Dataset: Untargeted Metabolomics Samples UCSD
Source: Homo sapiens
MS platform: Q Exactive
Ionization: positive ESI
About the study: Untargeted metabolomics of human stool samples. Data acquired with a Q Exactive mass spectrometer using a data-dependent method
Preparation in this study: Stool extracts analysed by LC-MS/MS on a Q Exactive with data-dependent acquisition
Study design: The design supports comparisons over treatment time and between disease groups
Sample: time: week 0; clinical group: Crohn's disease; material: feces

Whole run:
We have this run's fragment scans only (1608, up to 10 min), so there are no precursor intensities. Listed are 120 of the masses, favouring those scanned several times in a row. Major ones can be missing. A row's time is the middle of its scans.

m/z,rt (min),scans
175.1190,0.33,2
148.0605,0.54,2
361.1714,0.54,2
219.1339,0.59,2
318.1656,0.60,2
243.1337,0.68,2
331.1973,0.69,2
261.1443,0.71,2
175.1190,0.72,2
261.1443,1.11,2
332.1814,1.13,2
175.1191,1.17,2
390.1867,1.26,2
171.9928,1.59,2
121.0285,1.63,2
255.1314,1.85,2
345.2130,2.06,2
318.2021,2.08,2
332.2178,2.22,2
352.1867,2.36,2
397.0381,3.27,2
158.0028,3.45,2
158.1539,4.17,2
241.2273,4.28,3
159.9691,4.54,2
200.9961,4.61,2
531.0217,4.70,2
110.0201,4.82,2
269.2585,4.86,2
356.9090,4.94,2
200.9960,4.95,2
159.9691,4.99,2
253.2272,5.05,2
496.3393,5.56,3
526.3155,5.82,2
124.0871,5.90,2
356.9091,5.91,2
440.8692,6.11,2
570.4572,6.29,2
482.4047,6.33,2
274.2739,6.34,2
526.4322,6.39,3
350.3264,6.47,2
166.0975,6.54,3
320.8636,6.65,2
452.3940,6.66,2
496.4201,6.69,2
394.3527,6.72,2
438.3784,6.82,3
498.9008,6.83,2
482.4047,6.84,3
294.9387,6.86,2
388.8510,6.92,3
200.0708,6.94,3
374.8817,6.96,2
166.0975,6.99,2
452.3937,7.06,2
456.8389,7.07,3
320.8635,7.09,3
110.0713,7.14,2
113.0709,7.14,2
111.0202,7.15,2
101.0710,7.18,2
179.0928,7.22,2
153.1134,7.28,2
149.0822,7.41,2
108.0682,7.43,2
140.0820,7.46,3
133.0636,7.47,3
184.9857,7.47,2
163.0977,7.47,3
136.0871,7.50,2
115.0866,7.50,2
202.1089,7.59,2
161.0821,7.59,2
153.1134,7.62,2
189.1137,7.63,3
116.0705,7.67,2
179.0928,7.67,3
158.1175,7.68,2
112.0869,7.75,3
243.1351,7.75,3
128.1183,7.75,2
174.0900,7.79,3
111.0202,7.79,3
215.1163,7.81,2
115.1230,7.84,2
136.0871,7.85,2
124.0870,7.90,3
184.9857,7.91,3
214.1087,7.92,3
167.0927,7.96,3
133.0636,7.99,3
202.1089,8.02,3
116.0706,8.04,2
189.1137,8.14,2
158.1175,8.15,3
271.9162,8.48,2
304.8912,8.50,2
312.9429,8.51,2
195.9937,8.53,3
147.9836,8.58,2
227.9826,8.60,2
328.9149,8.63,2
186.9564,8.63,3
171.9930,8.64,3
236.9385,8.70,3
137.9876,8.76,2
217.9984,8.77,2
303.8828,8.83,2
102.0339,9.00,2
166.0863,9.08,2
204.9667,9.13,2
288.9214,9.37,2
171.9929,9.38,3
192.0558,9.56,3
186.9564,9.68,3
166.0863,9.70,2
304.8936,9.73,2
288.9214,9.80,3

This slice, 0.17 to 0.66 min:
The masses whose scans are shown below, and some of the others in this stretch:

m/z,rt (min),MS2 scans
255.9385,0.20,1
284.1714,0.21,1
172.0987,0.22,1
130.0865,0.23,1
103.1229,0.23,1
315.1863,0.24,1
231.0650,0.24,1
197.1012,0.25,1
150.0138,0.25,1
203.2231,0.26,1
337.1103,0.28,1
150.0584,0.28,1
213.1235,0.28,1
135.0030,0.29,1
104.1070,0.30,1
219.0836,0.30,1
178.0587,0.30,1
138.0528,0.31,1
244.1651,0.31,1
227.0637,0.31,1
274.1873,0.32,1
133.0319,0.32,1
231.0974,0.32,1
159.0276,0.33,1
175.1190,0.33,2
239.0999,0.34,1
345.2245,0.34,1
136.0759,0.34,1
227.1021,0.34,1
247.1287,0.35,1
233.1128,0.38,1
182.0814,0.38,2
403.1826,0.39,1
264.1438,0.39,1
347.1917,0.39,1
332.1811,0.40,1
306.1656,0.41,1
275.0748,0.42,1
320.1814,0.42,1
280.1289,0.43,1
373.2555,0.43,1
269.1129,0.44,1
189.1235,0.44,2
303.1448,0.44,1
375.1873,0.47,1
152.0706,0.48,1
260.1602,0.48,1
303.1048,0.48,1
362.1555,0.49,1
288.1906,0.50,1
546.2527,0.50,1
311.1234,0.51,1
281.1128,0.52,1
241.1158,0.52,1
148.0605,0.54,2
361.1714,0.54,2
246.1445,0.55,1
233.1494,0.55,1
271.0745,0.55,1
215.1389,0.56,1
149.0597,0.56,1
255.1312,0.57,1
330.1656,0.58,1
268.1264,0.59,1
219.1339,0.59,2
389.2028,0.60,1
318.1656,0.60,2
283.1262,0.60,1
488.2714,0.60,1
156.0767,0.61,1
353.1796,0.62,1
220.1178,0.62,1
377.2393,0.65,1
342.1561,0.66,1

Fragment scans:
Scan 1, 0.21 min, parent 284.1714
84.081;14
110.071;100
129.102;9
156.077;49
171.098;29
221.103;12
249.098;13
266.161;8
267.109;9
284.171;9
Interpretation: C12H22N5O3+; most likely C12H21N5O3 as [M+H]+. No structure assigned. Estimated probability 0.96.
Peak formulas, by exact mass:
284.171 = C12H22N5O3+ (precursor)
266.161 = C12H20N5O2+ (H2O lost)
221.103 = C10H13N4O2+
156.077 = C6H10N3O2+
129.102 = C6H13N2O+
110.071 = C5H8N3+
84.081 = C5H10N+
Candidates for C12H21N5O3 [M+H]+, with the chance of each:
Histidinyl-Lysine, NCCCCC(NC(=O)C(N)Cc1c[nH]cn1)C(=O)O 0.19
something else 0.81

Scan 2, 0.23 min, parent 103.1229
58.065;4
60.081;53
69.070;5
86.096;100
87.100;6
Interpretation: Ion formula C5H15N2+; adduct and structure open. Estimated probability 1.00. Class: Organonitrogen compounds.
Peak formulas, by exact mass:
86.096 = C5H12N+ (NH3 lost)
60.081 = C3H10N+ (C2H5N lost)
58.065 = C3H8N+ (C2H7N lost)

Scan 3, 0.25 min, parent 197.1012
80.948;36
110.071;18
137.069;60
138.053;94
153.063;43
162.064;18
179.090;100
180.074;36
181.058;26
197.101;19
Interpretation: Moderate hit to Arginine, N=C(N)NCCCC(N)C(=O)O; C6H14N4O2 as [M+Na]+. The formula is firmer than the structure.
Peak formulas, by exact mass:
197.101 = C6H14N4NaO2+ (precursor)
180.074 = C6H11N3NaO2+ (NH3 lost)
179.090 = C6H12N4NaO+ (H2O lost)
138.053 = C5H9NNaO2+ (CH5N3 lost)
137.069 = C5H10N2NaO+ (CH4N2O lost)
110.071 = C5H8N3+

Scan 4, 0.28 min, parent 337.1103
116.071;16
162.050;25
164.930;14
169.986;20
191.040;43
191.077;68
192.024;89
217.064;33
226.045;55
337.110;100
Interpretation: Fragments with one fitting formula: 116.071 C5H10NO2+.

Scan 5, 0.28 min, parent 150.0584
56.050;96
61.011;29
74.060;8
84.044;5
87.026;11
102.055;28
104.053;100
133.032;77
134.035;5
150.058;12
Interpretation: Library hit: Methionine; C5H11NO2S; [M+H]+; CSCCC(N)C(=O)O. Regioisomers cannot be ruled out by MS2.
Peak formulas, by exact mass:
150.058 = C5H12NO2S+ (precursor)
133.032 = C5H9O2S+ (NH3 lost)
104.053 = C4H10NS+ (CH2O2 lost)
102.055 = C4H8NO2+ (CH4S lost)
87.026 = C4H7S+ (CH5NO2 lost)
84.044 = C4H6NO+
74.060 = C3H8NO+ (C2H4OS lost)
61.011 = C2H5S+ (C3H7NO2 lost)
56.050 = C3H6N+ (C2H6O2S lost)

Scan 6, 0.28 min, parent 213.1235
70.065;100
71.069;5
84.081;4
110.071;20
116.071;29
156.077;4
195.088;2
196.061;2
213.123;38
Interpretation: C10H17N2O3+; most likely C10H16N2O3 as [M+H]+. No structure assigned. Estimated probability 0.97.
Peak formulas, by exact mass:
213.123 = C10H17N2O3+ (precursor)
116.071 = C5H10NO2+ (C5H7NO lost)
84.081 = C5H10N+
70.065 = C4H8N+
Candidates for C10H16N2O3 [M+H]+, with the chance of each:
Pro-Pro, O=C(O)C1CCCN1C(=O)C1CCCN1 0.41
something else 0.59

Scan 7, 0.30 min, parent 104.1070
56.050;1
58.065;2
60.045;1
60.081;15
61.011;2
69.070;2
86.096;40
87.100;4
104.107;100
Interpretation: Ion formula C5H14NO+; adduct and structure open. Estimated probability 1.00.
Peak formulas, by exact mass:
104.107 = C5H14NO+ (precursor)
86.096 = C5H12N+ (H2O lost)
69.070 = C5H9+ (H2O + NH3 lost)
60.081 = C3H10N+ (C2H4O lost)
58.065 = C3H8N+ (C2H6O lost)

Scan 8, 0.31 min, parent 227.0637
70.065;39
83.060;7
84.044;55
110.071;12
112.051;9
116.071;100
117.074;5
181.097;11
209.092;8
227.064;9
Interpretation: Ion formula C7H12N2NaO5+; adduct and structure open. Another ion of the same compound would help confirm this. Estimated probability 0.97.
Peak formulas, by exact mass:
227.064 = C7H12N2NaO5+ (precursor)
116.071 = C5H10NO2+
84.044 = C4H6NO+
83.060 = C4H7N2+
70.065 = C4H8N+

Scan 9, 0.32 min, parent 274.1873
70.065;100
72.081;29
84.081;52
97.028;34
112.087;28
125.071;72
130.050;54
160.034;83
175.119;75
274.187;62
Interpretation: Best ion formula, uncertain: C11H24N5O3+. Estimated probability 0.67.
Peak formulas, by exact mass:
274.187 = C11H24N5O3+ (precursor)
175.119 = C6H15N4O2+ (C5H9NO lost)
130.050 = C5H8NO3+
125.071 = C6H9N2O+
112.087 = C5H10N3+
97.028 = C5H5O2+
84.081 = C5H10N+
72.081 = C4H10N+
70.065 = C4H8N+
Candidates, with the chance of each:
Arg-Val, CC(C)C(NC(=O)C(N)CCCNC(=N)N)C(=O)O as [M+H]+ 0.09
Valylarginine, CC(C)C(N)C(=O)NC(CCCNC(=N)N)C(=O)O as [M+H]+ 0.06
CCC=CC(=O)NC(CCCNC(=N)N)C(=O)O as [M+NH4]+ (in silico) 0.06
something else 0.79

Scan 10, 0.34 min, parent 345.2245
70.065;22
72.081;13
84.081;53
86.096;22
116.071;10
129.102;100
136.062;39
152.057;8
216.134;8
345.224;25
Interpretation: Best formula C14H28N6O4 as [M+H]+; not identified further.
Peak formulas, by exact mass:
345.224 = C14H29N6O4+ (precursor)
216.134 = C9H18N3O3+
152.057 = C5H6N5O+
136.062 = C5H6N5+
129.102 = C6H13N2O+
116.071 = C5H10NO2+
86.096 = C5H12N+
84.081 = C5H10N+
72.081 = C4H10N+
70.065 = C4H8N+

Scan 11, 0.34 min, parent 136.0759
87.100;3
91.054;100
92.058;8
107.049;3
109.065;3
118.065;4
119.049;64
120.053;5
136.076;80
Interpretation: Ion formula C8H10NO+; adduct and structure open. Possibly formed in the source. Estimated probability 1.00.
Peak formulas, by exact mass:
136.076 = C8H10NO+ (precursor)
119.049 = C8H7O+ (NH3 lost)
91.054 = C7H7+ (CH3NO lost)

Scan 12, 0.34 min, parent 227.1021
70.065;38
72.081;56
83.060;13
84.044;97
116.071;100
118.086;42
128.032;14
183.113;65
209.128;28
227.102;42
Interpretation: Ion formula C10H15N2O4+; adduct and structure open. Estimated probability 0.99. Class: Carboxylic acids and derivatives.
Peak formulas, by exact mass:
227.102 = C10H15N2O4+ (precursor)
183.113 = C9H15N2O2+ (CO2 lost)
118.086 = C5H12NO2+
116.071 = C5H10NO2+
84.044 = C4H6NO+
83.060 = C4H7N2+
72.081 = C4H10N+
70.065 = C4H8N+

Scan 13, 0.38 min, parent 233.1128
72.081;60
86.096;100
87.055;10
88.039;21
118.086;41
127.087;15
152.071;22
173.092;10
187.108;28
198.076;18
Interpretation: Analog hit: aspartylleucine | CC(C)CC(NC(=O)C(N)CC(=O)O)C(=O)O | [M+H]+ | delta -14.0157 | -CH2. Ion C9H17N2O5+, neutral C9H16N2O5. Likely change: one CH2 fewer (demethylated form or lower homolog). The formula is firmer than the structure.
Peak formulas, by exact mass:
198.076 = C9H12NO4+ (H2O + NH3 lost)
187.108 = C8H15N2O3+ (CH2O2 lost)
173.092 = C7H13N2O3+ (C2H4O2 lost)
152.071 = C8H10NO2+
127.087 = C6H11N2O+
118.086 = C5H12NO2+
88.039 = C3H6NO2+
87.055 = C3H7N2O+
86.096 = C5H12N+
72.081 = C4H10N+

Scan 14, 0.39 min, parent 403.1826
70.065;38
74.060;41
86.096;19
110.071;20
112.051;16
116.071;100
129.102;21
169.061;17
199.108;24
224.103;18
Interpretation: C16H27N4O8+; most likely C16H26N4O8 as [M+H]+. No structure assigned. Estimated probability 0.97.
Peak formulas, by exact mass:
224.103 = C10H14N3O3+
199.108 = C9H15N2O3+
169.061 = C7H9N2O3+
129.102 = C6H13N2O+
116.071 = C5H10NO2+
112.051 = C4H6N3O+
110.071 = C5H8N3+
86.096 = C5H12N+
74.060 = C3H8NO+
70.065 = C4H8N+
Candidates for C16H26N4O8 [M+H]+, with the chance of each:
CC(O)C(NC(=O)CNC(=O)C(N)CCC(=O)O)C(=O)N1CCCC1C(=O)O (in silico) 0.18
something else 0.82

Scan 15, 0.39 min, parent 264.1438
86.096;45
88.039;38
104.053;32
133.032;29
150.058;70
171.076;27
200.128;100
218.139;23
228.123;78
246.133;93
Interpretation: C11H22NO6+; most likely C11H21NO6 as [M+H]+. No structure assigned. Estimated probability 0.98.
Peak formulas, by exact mass:
246.133 = C11H20NO5+ (H2O lost)
228.123 = C11H18NO4+ (2 H2O lost)
218.139 = C10H20NO4+ (CH2O2 lost)
200.128 = C10H18NO3+ (CH2O2 + H2O lost)
88.039 = C3H6NO2+
86.096 = C5H12N+
Candidates for C11H21NO6 [M+H]+, with the chance of each:
CC(C)CC(NCC(=O)C(O)C(O)CO)C(=O)O 0.14
something else 0.86

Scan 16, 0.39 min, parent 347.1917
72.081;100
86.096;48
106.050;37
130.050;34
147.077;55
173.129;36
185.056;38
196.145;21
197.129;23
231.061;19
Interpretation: C14H27N4O6+; most likely C14H26N4O6 as [M+H]+. No structure assigned. Estimated probability 0.93.
Peak formulas, by exact mass:
231.061 = C8H11N2O6+
197.129 = C10H17N2O2+
196.145 = C10H18N3O+
185.056 = C7H9N2O4+
173.129 = C8H17N2O2+
147.077 = C5H11N2O3+
130.050 = C5H8NO3+
106.050 = C3H8NO3+
86.096 = C5H12N+
72.081 = C4H10N+

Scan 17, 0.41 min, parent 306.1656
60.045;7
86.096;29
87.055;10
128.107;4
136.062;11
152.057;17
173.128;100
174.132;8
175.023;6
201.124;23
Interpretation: C12H24N3O6+; most likely C12H23N3O6 as [M+H]+. No structure assigned. Estimated probability 0.96.
Peak formulas, by exact mass:
201.124 = C9H17N2O3+
173.128 = C8H17N2O2+
87.055 = C3H7N2O+
86.096 = C5H12N+
60.045 = C2H6NO+
Candidates for C12H23N3O6 [M+H]+, with the chance of each:
Ser-Leu-Ser, CC(C)CC(NC(=O)C(N)CO)C(=O)NC(CO)C(=O)O 0.17
Leu-Ser-Ser, CC(C)CC(N)C(=O)NC(CO)C(=O)NC(CO)C(=O)O 0.03
something else 0.80

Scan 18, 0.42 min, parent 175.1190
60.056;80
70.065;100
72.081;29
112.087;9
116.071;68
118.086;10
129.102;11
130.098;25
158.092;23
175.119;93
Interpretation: [M+H]+ of Arginine (C6H14N4O2); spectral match. N=C(N)NCCCC(N)C(=O)O.
Peak formulas, by exact mass:
175.119 = C6H15N4O2+ (precursor)
158.092 = C6H12N3O2+ (NH3 lost)
130.098 = C5H12N3O+ (CH3NO lost)
116.071 = C5H10NO2+ from *CCCC(N)C(=O)O
112.087 = C5H10N3+ (CH5NO2 lost)
72.081 = C4H10N+
70.065 = C4H8N+

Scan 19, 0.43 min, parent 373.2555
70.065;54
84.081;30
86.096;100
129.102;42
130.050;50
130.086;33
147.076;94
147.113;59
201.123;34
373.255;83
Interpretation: C16H33N6O4+; most likely C16H32N6O4 as [M+H]+. No structure assigned. Estimated probability 0.92.
Peak formulas, by exact mass:
373.255 = C16H33N6O4+ (precursor)
201.123 = C9H17N2O3+
147.113 = C6H15N2O2+
147.076 = C5H11N2O3+
130.086 = C6H12NO2+
130.050 = C5H8NO3+
129.102 = C6H13N2O+
86.096 = C5H12N+
84.081 = C5H10N+
70.065 = C4H8N+
Candidates for C16H32N6O4 [M+H]+, with the chance of each:
Arg-Val-Val, CC(C)C(NC(=O)C(NC(=O)C(N)CCCN=C(N)N)C(C)C)C(=O)O 0.41
something else 0.59

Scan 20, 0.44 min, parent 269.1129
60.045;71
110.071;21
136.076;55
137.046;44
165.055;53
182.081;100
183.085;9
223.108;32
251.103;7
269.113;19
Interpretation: C12H16N2O5, [M+H]+: Ser-Tyr or an isomer (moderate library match). O=C(O)C(Cc1ccc(O)cc1)NC(=O)C(N)CO.
Peak formulas, by exact mass:
269.113 = C12H17N2O5+ (precursor)
251.103 = C12H15N2O4+ (H2O lost)
223.108 = C11H15N2O3+ (CH2O2 lost)
182.081 = C9H12NO3+ (C3H5NO2 lost)
165.055 = C9H9O3+
136.076 = C8H10NO+
60.045 = C2H6NO+

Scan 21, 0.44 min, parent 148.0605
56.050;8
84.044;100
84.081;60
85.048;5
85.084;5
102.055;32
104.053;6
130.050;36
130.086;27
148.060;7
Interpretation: [M+H]+ of C5H9NO4: glutamic acid, NC(CCC(=O)O)C(=O)O. Estimated probability 0.99.
Peak formulas, by exact mass:
148.060 = C5H10NO4+ (precursor)
130.050 = C5H8NO3+ (H2O lost)
102.055 = C4H8NO2+ (CH2O2 lost)
84.044 = C4H6NO+ (CH2O2 + H2O lost)
56.050 = C3H6N+ (C2H4O4 lost)
Candidates for C5H9NO4 [M+H]+, with the chance of each:
glutamic acid, NC(CCC(=O)O)C(=O)O 0.99
something else 0.01

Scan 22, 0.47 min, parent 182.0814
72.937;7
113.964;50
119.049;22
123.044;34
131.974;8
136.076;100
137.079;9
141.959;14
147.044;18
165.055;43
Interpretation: [M+H]+ of C9H11NO3: Tyrosine, NC(Cc1ccc(O)cc1)C(=O)O. Estimated probability 0.95.
Peak formulas, by exact mass:
165.055 = C9H9O3+ (NH3 lost)
147.044 = C9H7O2+ (H2O + NH3 lost)
136.076 = C8H10NO+ tyrosine immonium
123.044 = C7H7O2+ (C2H5NO lost)
119.049 = C8H7O+ (CH5NO2 lost)
Candidates for C9H11NO3 [M+H]+, with the chance of each:
Tyrosine, NC(Cc1ccc(O)cc1)C(=O)O 0.95
something else 0.05

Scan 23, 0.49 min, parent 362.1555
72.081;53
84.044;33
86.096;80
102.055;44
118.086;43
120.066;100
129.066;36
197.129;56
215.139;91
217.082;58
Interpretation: C14H24N3O8+; most likely C14H23N3O8 as [M+H]+. No structure assigned. Estimated probability 0.98.
Peak formulas, by exact mass:
217.082 = C8H13N2O5+
215.139 = C10H19N2O3+
197.129 = C10H17N2O2+
129.066 = C5H9N2O2+
120.066 = C4H10NO3+
118.086 = C5H12NO2+
102.055 = C4H8NO2+
86.096 = C5H12N+
84.044 = C4H6NO+
72.081 = C4H10N+

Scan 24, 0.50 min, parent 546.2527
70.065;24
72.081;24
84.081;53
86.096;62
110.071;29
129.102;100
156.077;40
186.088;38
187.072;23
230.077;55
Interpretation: Fragments with one fitting formula: 156.077 C6H10N3O2+, 129.102 C6H13N2O+, 110.071 C5H8N3+, 86.096 C5H12N+, 84.081 C5H10N+, 72.081 C4H10N+, 70.065 C4H8N+. Possible markers: 110.071 (histidine immonium), 86.096 (leucine or isoleucine immonium), 84.081 (lysine or pipecolate immonium).

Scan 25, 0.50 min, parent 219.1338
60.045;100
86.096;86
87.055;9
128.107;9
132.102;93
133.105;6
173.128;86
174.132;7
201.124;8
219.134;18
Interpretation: Putatively Serylleucine (C9H18N2O4, [M+H]+): CC(C)CC(NC(=O)C(N)CO)C(=O)O Regioisomers cannot be ruled out by MS2.
Peak formulas, by exact mass:
219.134 = C9H19N2O4+ (precursor)
201.124 = C9H17N2O3+ (H2O lost)
173.128 = C8H17N2O2+ (CH2O2 lost)
132.102 = C6H14NO2+ (C3H5NO2 lost)
128.107 = C7H14NO+ (C2H5NO3 lost)
87.055 = C3H7N2O+
86.096 = C5H12N+
60.045 = C2H6NO+

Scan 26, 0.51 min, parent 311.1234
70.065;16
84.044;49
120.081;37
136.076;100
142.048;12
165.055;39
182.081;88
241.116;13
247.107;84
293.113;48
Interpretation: Level 3: C14H18N2O6 | [M+H]+ | alpha-Glutamyl-Tyrosine or isomer | NC(CCC(=O)O)C(=O)NC(Cc1ccc(O)cc1)C(=O)O.
Peak formulas, by exact mass:
293.113 = C14H17N2O5+ (H2O lost)
247.107 = C13H15N2O3+ (CH2O2 + H2O lost)
182.081 = C9H12NO3+
165.055 = C9H9O3+
136.076 = C8H10NO+
120.081 = C8H10N+
84.044 = C4H6NO+

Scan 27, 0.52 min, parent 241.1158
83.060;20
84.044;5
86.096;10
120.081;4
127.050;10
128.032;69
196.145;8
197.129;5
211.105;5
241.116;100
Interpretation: Appears at about the same time as scan 25, and the two masses fit one molecule, C9H18N2O4, as [M+H]+ there and [M+Na]+ here. So this ion is probably C9H18N2NaO4+.
Peak formulas, by exact mass:
241.116 = C9H18N2NaO4+ (precursor)
211.105 = C8H16N2NaO3+ (CH2O lost)
128.032 = C3H7NNaO3+
127.050 = C5H7N2O2+
120.081 = C8H10N+
86.096 = C5H12N+
84.044 = C4H6NO+
83.060 = C4H7N2+

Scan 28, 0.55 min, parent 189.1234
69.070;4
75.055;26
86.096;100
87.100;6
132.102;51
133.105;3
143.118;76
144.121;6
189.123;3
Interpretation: Ion formula C8H17N2O3+; adduct and structure open. Estimated probability 1.00.
Peak formulas, by exact mass:
189.123 = C8H17N2O3+ (precursor)
143.118 = C7H15N2O+ (CH2O2 lost)
132.102 = C6H14NO2+ (C2H3NO lost)
86.096 = C5H12N+
75.055 = C2H7N2O+

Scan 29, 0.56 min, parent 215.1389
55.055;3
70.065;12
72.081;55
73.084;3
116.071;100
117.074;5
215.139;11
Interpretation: Valylproline, C10H18N2O3, [M+H]+, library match (level 2). SMILES C1CC(C(=O)O)N(C(=O)C(N)C(C)C)C1.
Peak formulas, by exact mass:
215.139 = C10H19N2O3+ (precursor)
116.071 = C5H10NO2+ from *N1CCCC1C(=O)O
72.081 = C4H10N+ valine immonium
70.065 = C4H8N+ pyrrolinium (proline/pyrrolidine immonium)
55.055 = C4H7+

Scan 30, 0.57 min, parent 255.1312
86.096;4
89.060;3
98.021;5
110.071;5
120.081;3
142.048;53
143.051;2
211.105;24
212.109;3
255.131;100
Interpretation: C10H20N2NaO4+; most likely C10H20N2O4 as [M+Na]+. No structure assigned. Estimated probability 0.95.
Peak formulas, by exact mass:
255.131 = C10H20N2NaO4+ (precursor)
211.105 = C8H16N2NaO3+ (C2H4O lost)
142.048 = C4H9NNaO3+
120.081 = C8H10N+
98.021 = C2H5NNaO2+
89.060 = C4H9O2+
86.096 = C5H12N+
Candidates for C10H20N2O4 [M+Na]+, with the chance of each:
Thr-Ile, CCC(C)C(NC(=O)C(N)C(C)O)C(=O)O 0.20
Threonylleucine, CC(C)CC(NC(=O)C(N)C(C)O)C(=O)O 0.10
Ile-Thr, CCC(C)C(N)C(=O)NC(C(=O)O)C(C)O 0.04
something else 0.66

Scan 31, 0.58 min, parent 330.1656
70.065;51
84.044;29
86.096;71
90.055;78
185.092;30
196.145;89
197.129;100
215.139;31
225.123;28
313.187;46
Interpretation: Best ion formula, uncertain: C14H24N3O6+. Estimated probability 0.53.
Peak formulas, by exact mass:
225.123 = C11H17N2O3+
215.139 = C10H19N2O3+
197.129 = C10H17N2O2+
196.145 = C10H18N3O+
185.092 = C8H13N2O3+
90.055 = C3H8NO2+
86.096 = C5H12N+
84.044 = C4H6NO+
70.065 = C4H8N+

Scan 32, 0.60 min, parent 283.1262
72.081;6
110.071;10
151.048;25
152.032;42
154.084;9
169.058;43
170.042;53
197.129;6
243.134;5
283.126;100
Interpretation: C11H20N2NaO5+; most likely C11H20N2O5 as [M+Na]+. No structure assigned. Estimated probability 0.96.
Peak formulas, by exact mass:
283.126 = C11H20N2NaO5+ (precursor)
243.134 = C11H19N2O4+ (HNaO lost)
197.129 = C10H17N2O2+ (CH3NaO3 lost)
170.042 = C5H9NNaO4+
169.058 = C5H10N2NaO3+
154.084 = C6H13NNaO2+
152.032 = C5H7NNaO3+
151.048 = C5H8N2NaO2+
72.081 = C4H10N+

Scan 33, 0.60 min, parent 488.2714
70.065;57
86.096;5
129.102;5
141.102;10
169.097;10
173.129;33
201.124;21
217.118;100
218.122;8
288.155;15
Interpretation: C21H38N5O8+; most likely C21H37N5O8 as [M+H]+. No structure assigned. Estimated probability 0.99.
Peak formulas, by exact mass:
288.155 = C12H22N3O5+
217.118 = C9H17N2O4+
201.124 = C9H17N2O3+
173.129 = C8H17N2O2+
169.097 = C8H13N2O2+
141.102 = C7H13N2O+
129.102 = C6H13N2O+
86.096 = C5H12N+
70.065 = C4H8N+

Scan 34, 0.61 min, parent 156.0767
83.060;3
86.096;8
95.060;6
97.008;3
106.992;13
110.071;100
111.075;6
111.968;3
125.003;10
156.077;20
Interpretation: [M+H]+ of C6H9N3O2: histidine, NC(Cc1c[nH]cn1)C(=O)O. Estimated probability 0.94.
Peak formulas, by exact mass:
156.077 = C6H10N3O2+ (precursor)
110.071 = C5H8N3+ histidine immonium
95.060 = C5H7N2+ (CH3NO2 lost)
Candidates for C6H9N3O2 [M+H]+, with the chance of each:
histidine, NC(Cc1c[nH]cn1)C(=O)O 0.94
something else 0.06

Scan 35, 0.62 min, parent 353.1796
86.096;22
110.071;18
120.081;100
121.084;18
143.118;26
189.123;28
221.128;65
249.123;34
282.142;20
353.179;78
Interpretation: C14H26N4NaO5+; most likely C14H26N4O5 as [M+Na]+. No structure assigned. Another ion of the same compound would help confirm this. Estimated probability 0.89.
Peak formulas, by exact mass:
353.179 = C14H26N4NaO5+ (precursor)
282.142 = C11H21N3NaO4+ (C3H5NO lost)
249.123 = C13H17N2O3+
221.128 = C12H17N2O2+
189.123 = C8H17N2O3+
143.118 = C7H15N2O+
120.081 = C8H10N+
110.071 = C5H8N3+
86.096 = C5H12N+

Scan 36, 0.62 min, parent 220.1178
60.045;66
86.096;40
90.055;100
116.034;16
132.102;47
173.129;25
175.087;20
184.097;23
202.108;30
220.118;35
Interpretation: Formula C9H17NO5, ion [M+H]+. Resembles pantothenic acid (CC(C)(CO)C(O)C(=O)NCCC(=O)O) but not peak for peak; possibly an isomer.
Peak formulas, by exact mass:
220.118 = C9H18NO5+ (precursor)
202.108 = C9H16NO4+ (H2O lost)
184.097 = C9H14NO3+ (2 H2O lost)
116.034 = C4H6NO3+
90.055 = C3H8NO2+
86.096 = C5H12N+

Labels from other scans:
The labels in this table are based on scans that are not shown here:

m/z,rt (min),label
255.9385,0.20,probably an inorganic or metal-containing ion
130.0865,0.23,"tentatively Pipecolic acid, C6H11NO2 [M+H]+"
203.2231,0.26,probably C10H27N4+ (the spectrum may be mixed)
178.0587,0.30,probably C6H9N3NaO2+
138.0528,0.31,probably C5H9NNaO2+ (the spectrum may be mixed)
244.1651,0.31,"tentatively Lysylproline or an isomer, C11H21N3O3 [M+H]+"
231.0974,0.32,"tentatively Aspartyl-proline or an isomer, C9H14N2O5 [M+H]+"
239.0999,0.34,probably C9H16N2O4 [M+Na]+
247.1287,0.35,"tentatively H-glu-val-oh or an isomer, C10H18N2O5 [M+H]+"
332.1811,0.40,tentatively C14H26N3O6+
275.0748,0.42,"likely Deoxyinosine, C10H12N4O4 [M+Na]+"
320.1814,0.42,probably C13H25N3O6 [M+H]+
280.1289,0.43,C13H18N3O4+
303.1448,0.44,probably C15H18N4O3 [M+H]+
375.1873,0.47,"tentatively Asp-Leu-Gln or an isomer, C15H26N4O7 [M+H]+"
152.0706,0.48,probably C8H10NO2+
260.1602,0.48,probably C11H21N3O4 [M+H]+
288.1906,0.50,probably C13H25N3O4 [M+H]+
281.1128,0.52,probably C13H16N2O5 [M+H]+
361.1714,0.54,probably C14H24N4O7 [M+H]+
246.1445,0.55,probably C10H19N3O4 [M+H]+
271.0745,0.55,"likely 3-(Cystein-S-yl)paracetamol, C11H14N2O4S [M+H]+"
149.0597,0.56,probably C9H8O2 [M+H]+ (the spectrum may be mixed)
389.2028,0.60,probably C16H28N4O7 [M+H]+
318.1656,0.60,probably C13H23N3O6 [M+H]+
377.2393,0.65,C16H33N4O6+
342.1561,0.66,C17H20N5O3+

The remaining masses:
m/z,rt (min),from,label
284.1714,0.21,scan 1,probably C12H21N5O3 [M+H]+
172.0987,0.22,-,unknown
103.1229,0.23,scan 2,C5H15N2+
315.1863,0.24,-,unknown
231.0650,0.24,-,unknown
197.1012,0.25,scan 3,"tentatively Arginine or an isomer, C6H14N4O2 [M+Na]+"
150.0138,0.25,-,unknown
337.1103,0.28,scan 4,unknown
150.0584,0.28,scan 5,"putatively Methionine, C5H11NO2S [M+H]+"
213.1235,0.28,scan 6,probably C10H16N2O3 [M+H]+
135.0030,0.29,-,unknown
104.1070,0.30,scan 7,C5H14NO+
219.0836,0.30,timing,probably [M+2Na-H]+ of the molecule that gives 175.1190 (putatively Arginine)
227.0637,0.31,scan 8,probably C7H12N2NaO5+
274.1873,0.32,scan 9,tentatively C11H24N5O3+
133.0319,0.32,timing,probably [M+H-NH3]+ of the molecule that gives 150.0584 (putatively Methionine)
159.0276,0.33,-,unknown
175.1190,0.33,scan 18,"putatively Arginine, C6H14N4O2 [M+H]+"
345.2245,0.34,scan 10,probably C14H28N6O4 [M+H]+
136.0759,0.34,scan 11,C8H10NO+
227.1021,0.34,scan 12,C10H15N2O4+
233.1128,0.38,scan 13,probably C9H16N2O5 [M+H]+
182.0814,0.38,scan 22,"Tyrosine, C9H11NO3 [M+H]+"
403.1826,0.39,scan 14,probably C16H26N4O8 [M+H]+
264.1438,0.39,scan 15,probably C11H21NO6 [M+H]+
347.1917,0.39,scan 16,probably C14H26N4O6 [M+H]+
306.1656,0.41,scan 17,probably C12H23N3O6 [M+H]+
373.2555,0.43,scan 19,probably C16H32N6O4 [M+H]+
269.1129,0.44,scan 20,"tentatively Ser-Tyr or an isomer, C12H16N2O5 [M+H]+"
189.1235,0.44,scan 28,C8H17N2O3+
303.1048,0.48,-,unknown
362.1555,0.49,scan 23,probably C14H23N3O8 [M+H]+
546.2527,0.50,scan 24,unknown
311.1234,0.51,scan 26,"tentatively alpha-Glutamyl-Tyrosine or an isomer, C14H18N2O6 [M+H]+"
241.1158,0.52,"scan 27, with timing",probably [M+Na]+ of the molecule that gives 219.1339 (putatively Serylleucine or an isomer)
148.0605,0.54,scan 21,"glutamic acid, C5H9NO4 [M+H]+"
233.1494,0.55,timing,probably [M+H]+ of the molecule that gives 255.1312 (C10H20N2O4)
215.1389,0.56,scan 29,"putatively Valylproline, C10H18N2O3 [M+H]+"
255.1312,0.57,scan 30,probably C10H20N2O4 [M+Na]+
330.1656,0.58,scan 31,tentatively C14H24N3O6+
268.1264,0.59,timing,probably [M+Na]+ of the molecule that gives 246.1445 (C10H19N3O4)
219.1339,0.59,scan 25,"putatively Serylleucine or an isomer, C9H18N2O4 [M+H]+"
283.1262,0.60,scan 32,probably C11H20N2O5 [M+Na]+
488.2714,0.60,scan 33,probably C21H37N5O8 [M+H]+
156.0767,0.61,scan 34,"histidine, C6H9N3O2 [M+H]+"
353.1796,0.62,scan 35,probably C14H26N4O5 [M+Na]+
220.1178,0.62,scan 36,"tentatively pantothenic acid or an isomer, C9H17NO5 [M+H]+"

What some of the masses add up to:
- At 0.28 min, 2 masses probably come from one molecule, putatively Methionine (C5H11NO2S): 150.0584 [M+H]+ and 133.0319 [M+H-NH3]+.
- At 0.33 min, 2 masses probably come from one molecule, putatively Arginine (C6H14N4O2): 175.1190 [M+H]+ and 219.0836 [M+2Na-H]+.
- At 0.55 min, 2 masses probably come from one molecule, C10H19N3O4: 246.1445 [M+H]+ and 268.1264 [M+Na]+.
- At 0.57 min, 2 masses probably come from one molecule, C10H20N2O4: 255.1312 [M+Na]+ and 233.1494 [M+H]+.
- At 0.59 min, 2 masses probably come from one molecule, putatively Serylleucine or an isomer (C9H18N2O4): 219.1339 [M+H]+ and 241.1158 [M+Na]+.